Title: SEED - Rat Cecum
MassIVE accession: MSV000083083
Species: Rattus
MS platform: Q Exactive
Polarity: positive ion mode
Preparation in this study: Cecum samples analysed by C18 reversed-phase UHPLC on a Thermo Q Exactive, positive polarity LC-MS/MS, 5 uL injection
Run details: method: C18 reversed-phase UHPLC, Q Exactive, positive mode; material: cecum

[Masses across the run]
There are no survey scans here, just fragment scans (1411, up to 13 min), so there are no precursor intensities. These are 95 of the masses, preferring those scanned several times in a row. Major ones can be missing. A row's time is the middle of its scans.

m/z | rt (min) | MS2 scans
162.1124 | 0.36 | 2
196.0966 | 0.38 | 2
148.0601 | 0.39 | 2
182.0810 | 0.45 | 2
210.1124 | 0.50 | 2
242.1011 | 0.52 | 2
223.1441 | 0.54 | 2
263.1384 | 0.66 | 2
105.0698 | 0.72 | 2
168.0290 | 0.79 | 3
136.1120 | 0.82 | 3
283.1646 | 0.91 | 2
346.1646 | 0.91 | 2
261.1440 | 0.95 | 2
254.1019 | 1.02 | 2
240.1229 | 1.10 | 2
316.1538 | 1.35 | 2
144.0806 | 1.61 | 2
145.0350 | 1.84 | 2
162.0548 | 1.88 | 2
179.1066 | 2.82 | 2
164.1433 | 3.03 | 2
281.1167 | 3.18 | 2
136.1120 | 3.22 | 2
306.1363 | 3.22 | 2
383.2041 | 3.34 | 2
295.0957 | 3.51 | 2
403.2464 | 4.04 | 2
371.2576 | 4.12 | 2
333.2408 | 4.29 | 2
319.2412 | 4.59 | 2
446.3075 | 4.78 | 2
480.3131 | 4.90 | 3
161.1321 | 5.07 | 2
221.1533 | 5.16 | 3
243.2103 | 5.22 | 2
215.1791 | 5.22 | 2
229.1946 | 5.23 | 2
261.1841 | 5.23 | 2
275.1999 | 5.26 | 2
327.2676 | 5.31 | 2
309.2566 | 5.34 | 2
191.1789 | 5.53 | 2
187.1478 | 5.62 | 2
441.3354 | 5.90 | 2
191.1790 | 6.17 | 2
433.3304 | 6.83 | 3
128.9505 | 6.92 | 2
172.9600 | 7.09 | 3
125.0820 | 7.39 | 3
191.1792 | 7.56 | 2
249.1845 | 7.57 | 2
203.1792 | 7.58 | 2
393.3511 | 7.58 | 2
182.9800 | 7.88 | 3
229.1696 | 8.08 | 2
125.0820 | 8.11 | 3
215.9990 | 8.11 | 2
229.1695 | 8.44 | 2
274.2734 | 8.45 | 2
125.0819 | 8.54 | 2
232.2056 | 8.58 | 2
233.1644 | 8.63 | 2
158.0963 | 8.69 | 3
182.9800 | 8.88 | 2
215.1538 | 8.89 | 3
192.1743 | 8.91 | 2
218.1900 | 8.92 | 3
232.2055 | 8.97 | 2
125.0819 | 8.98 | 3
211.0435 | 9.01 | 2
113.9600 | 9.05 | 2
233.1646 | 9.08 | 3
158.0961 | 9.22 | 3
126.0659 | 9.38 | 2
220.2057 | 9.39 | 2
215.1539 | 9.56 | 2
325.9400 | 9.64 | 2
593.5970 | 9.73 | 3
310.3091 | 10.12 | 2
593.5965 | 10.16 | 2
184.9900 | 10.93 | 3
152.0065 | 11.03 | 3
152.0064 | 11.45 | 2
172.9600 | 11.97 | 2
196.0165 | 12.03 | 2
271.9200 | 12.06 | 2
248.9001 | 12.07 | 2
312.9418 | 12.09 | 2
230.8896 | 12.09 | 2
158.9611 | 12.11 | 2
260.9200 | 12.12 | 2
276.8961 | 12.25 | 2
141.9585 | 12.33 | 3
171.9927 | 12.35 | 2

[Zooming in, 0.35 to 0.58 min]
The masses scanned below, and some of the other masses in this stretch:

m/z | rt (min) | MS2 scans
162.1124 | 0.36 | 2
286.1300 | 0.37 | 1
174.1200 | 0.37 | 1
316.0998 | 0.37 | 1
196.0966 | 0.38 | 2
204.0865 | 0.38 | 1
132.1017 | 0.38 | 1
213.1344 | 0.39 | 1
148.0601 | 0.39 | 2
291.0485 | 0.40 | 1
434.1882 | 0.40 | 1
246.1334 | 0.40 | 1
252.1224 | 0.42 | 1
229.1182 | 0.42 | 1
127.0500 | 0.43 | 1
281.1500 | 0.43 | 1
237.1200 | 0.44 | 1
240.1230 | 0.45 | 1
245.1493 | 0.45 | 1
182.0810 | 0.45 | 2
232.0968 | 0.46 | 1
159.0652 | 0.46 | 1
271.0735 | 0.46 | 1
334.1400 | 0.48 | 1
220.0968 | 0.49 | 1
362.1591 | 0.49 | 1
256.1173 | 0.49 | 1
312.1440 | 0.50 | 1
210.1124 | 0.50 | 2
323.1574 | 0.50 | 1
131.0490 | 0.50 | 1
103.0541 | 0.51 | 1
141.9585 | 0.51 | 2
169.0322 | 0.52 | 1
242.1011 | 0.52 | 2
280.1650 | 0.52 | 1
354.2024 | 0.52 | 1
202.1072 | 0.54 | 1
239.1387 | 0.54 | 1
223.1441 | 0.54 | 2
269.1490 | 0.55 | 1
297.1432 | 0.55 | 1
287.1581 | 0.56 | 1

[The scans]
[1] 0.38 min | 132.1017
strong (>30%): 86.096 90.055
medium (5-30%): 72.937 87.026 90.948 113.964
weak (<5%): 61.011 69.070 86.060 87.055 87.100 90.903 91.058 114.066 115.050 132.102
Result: Mass differences fit C3H6 to 90.055, CH2O2 to 86.096. [M+H]+ of C6H13NO2; a weak lead is Leucine, CC(C)CC(N)C(=O)O or something close to it. Class: Carboxylic acids and derivatives.

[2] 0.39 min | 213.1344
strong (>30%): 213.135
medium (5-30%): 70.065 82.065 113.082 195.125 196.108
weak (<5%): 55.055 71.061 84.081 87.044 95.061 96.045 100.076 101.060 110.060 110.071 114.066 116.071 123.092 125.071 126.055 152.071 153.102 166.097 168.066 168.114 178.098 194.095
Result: Mass differences fit NH3 to 196.108. Composition C9H17N4O2+; not identified further.

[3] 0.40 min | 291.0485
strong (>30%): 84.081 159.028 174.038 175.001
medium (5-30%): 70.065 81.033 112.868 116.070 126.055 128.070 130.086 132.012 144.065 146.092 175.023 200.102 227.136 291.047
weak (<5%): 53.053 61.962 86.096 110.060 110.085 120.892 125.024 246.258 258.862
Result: Assigned product ions: 144.065 C6H10NO3+, 128.070 C6H10NO2+, 126.055 C6H8NO2+, 116.070 C5H10NO2+, 84.081 C5H10N+, 70.065 C4H8N+. Tentatively Deoxyinosine, O=c1[nH]cnc2c1ncn2C1CC(O)C(CO)O1 (C10H12N4O4, [M+K]+).
Candidates for C10H12N4O4 [M+K]+, with the chance of each: Deoxyinosine, O=c1[nH]cnc2c1ncn2C1CC(O)C(CO)O1 (0.60); something else (0.40)

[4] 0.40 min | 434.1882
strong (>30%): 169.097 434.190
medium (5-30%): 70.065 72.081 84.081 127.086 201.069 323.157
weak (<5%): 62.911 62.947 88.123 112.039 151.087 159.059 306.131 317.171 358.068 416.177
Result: Mass differences fit H2O to 416.177. Peaks explained: 323.157 C12H27N4O2S2+, 169.097 C8H13N2O2+, 127.086 C6H11N2O+, 84.081 C5H10N+, 72.081 C4H10N+, 70.065 C4H8N+. Ion formula probably C17H32N5O4S2+.

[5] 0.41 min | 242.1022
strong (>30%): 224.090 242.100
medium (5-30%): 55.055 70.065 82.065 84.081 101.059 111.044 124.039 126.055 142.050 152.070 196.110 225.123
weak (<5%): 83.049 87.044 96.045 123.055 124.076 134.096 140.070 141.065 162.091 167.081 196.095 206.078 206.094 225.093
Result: Small ions: 124.039 C6H6NO2+, 111.044 C6H7O2+, 101.059 C5H9O2+, 84.081 C5H10N+, 70.065 C4H8N+. Possible markers: 84.081 (lysine or pipecolate immonium), 70.065 (proline immonium). No confident formula. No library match.

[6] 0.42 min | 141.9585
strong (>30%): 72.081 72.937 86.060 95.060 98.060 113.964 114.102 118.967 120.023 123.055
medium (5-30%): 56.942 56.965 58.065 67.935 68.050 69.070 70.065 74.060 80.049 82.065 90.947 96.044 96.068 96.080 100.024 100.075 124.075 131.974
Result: Reads as iron adduct ion (FeC3H4NO2+). A better scan would help confirm this.

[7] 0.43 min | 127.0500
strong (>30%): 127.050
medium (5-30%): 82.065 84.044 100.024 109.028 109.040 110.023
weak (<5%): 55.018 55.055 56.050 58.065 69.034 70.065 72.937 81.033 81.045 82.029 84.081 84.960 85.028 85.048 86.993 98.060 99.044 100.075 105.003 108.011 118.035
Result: Mass differences fit NH3 to 110.023, H2O to 109.040, HNCO to 84.044. Likely Thymine, Cc1cnc(O)nc1O (C5H6N2O2, [M+H]+). Class: Diazines.
Candidates for C5H6N2O2 [M+H]+, with the chance of each: Thymine, Cc1cnc(O)nc1O (0.87); something else (0.13)

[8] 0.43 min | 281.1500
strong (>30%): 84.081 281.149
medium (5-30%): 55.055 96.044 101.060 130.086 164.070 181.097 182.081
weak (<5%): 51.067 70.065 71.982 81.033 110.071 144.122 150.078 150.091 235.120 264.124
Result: Formula candidates: C14H21N2O4+ 0.61. If right, neutral C14H20N2O4, [M+H]+. If C14H21N2O4+: peaks explained: 130.086 C6H12NO2+, 101.060 C5H9O2+, 84.081 C5H10N+. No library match.

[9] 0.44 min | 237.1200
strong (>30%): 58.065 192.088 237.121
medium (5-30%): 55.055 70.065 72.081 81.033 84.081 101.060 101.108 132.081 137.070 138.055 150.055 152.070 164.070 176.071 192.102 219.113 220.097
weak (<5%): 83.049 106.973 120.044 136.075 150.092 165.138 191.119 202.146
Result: C10H18N2NaO3+; most likely C10H18N2O3 as [M+Na]+. No structure assigned. Class: Carboxylic acids and derivatives. Another ion of the same compound would help confirm this.

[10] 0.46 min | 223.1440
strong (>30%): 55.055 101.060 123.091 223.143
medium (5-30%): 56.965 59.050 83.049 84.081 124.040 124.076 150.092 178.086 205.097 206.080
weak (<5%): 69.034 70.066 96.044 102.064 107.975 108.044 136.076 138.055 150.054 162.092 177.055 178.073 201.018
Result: Mass differences fit C2H7N to 178.086. Assigned product ions: 150.092 C9H12NO+, 124.040 C6H6NO2+, 123.091 C7H11N2+, 101.060 C5H9O2+, 83.049 C5H7O+, 55.055 C4H7+. Ion formula probably C12H19N2O2+.

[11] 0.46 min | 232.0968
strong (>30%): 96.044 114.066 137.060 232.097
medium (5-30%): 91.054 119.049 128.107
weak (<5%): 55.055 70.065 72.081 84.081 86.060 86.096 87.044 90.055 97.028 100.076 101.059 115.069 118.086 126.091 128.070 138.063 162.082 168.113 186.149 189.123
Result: Assigned ions: 137.060 C8H9O2+, 96.044 C5H6NO+. Ion formula probably C13H14NO3+.
Candidates for C13H14NO3 [M]+, with the chance of each: Oc1ccc[n+](CCc2ccc(O)c(O)c2)c1 (in silico) (0.18); something else (0.82)

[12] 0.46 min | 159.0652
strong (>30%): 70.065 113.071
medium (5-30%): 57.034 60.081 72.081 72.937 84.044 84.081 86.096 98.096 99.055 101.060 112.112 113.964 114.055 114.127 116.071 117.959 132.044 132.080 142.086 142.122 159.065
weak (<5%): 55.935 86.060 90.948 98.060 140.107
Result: Small ions: 114.055 C5H8NO2+, 113.071 C5H9N2O+, 101.060 C5H9O2+, 99.055 C4H7N2O+, 57.034 C3H5O+. No confident formula. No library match.

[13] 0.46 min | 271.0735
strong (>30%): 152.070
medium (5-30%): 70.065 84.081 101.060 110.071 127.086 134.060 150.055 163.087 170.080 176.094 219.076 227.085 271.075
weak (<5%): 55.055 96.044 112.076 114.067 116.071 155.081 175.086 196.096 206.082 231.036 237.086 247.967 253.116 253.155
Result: Fragments: 152.070 C8H10NO2+, 84.081 C5H10N+, 70.065 C4H8N+. Ion formula probably C11H15N2O4S+.
Candidates for C11H14N2O4S [M+H]+, with the chance of each: Cc1ncc(CO)c(C2NC(C(=O)O)CS2)c1O (0.33); something else (0.67)

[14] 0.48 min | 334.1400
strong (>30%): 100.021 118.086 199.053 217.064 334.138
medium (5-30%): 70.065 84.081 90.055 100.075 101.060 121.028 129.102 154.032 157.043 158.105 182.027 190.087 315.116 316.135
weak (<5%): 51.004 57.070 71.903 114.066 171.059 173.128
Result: Ion formula probably C16H20N3O5+. A better scan would help confirm this.

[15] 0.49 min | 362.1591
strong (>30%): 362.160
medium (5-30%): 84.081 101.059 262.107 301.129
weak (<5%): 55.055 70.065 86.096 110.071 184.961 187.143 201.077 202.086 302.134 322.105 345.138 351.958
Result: Small ions: 110.071 C5H8N3+, 101.059 C5H9O2+, 86.096 C5H12N+, 84.081 C5H10N+, 70.065 C4H8N+. Possible markers: 84.081 (lysine or pipecolate immonium). No confident formula. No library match.

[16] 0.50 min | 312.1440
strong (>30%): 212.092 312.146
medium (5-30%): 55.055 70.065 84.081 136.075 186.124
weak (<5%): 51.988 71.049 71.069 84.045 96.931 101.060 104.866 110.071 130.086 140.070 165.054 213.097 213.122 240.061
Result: Formula candidates: C15H22NO6+ 0.62. If C15H22NO6+: fragment formulas: 212.092 C10H14NO4+, 136.075 C8H10NO+, 101.060 C5H9O2+, 84.081 C5H10N+, 70.065 C4H8N+, 55.055 C4H7+. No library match.

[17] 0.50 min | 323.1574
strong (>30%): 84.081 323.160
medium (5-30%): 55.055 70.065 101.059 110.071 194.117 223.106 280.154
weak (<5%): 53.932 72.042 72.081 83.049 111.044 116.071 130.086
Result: Small ions: 116.071 C5H10NO2+, 110.071 C5H8N3+, 84.081 C5H10N+, 70.065 C4H8N+, 55.055 C4H7+. Possible markers: 110.071 (histidine immonium), 84.081 (lysine or pipecolate immonium), 70.065 (proline immonium). No confident formula. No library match.

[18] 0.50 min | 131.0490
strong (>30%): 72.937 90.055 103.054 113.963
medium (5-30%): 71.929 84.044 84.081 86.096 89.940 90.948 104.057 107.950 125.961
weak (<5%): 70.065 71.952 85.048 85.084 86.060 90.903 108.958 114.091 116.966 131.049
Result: Mass differences fit CO to 103.054. Small ions: 103.054 C8H7+, 84.081 C5H10N+. Possible markers: 84.081 (lysine or pipecolate immonium). No confident formula. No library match.

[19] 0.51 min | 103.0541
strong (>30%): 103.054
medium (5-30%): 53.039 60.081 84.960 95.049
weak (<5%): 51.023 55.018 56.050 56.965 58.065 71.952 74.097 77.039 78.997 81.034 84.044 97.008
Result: Composition C8H7+; not identified further. A better scan would help confirm this.

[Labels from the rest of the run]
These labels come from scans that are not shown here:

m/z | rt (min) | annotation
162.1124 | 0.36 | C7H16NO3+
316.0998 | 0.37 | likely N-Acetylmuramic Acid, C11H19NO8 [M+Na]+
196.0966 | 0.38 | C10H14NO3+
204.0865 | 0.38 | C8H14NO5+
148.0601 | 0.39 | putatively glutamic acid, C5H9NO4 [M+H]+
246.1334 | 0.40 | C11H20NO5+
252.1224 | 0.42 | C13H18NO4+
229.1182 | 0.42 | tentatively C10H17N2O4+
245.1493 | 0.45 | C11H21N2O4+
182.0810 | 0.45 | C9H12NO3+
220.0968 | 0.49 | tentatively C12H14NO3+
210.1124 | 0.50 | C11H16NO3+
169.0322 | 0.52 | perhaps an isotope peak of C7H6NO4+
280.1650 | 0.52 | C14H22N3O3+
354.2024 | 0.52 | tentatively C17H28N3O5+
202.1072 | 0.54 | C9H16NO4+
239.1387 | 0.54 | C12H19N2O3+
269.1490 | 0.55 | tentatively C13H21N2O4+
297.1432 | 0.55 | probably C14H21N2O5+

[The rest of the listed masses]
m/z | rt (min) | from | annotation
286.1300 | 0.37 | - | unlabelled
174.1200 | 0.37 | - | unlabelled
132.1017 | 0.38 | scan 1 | tentatively Leucine or an isomer, C6H13NO2 [M+H]+
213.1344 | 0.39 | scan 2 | C9H17N4O2+
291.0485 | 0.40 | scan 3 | tentatively Deoxyinosine, C10H12N4O4 [M+K]+
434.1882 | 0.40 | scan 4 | tentatively C17H32N5O4S2+
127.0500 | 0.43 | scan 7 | likely Thymine, C5H6N2O2 [M+H]+
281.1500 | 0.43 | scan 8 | unlabelled
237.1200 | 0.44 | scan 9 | probably C10H18N2O3 [M+Na]+
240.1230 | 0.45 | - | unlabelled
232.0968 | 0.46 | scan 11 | tentatively C13H14NO3+
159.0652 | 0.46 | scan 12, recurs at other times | unlabelled (perhaps background, or a peak's tail)
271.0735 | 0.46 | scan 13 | tentatively C11H15N2O4S+
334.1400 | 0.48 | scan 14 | tentatively C16H20N3O5+
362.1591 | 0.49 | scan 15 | unlabelled
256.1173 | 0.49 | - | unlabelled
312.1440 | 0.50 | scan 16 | unlabelled
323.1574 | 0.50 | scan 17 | unlabelled
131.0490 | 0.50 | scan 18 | unlabelled
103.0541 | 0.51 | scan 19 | probably C8H7+
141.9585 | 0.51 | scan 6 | probably an iron adduct ion
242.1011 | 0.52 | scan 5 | unlabelled
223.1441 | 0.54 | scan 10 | tentatively C12H19N2O2+
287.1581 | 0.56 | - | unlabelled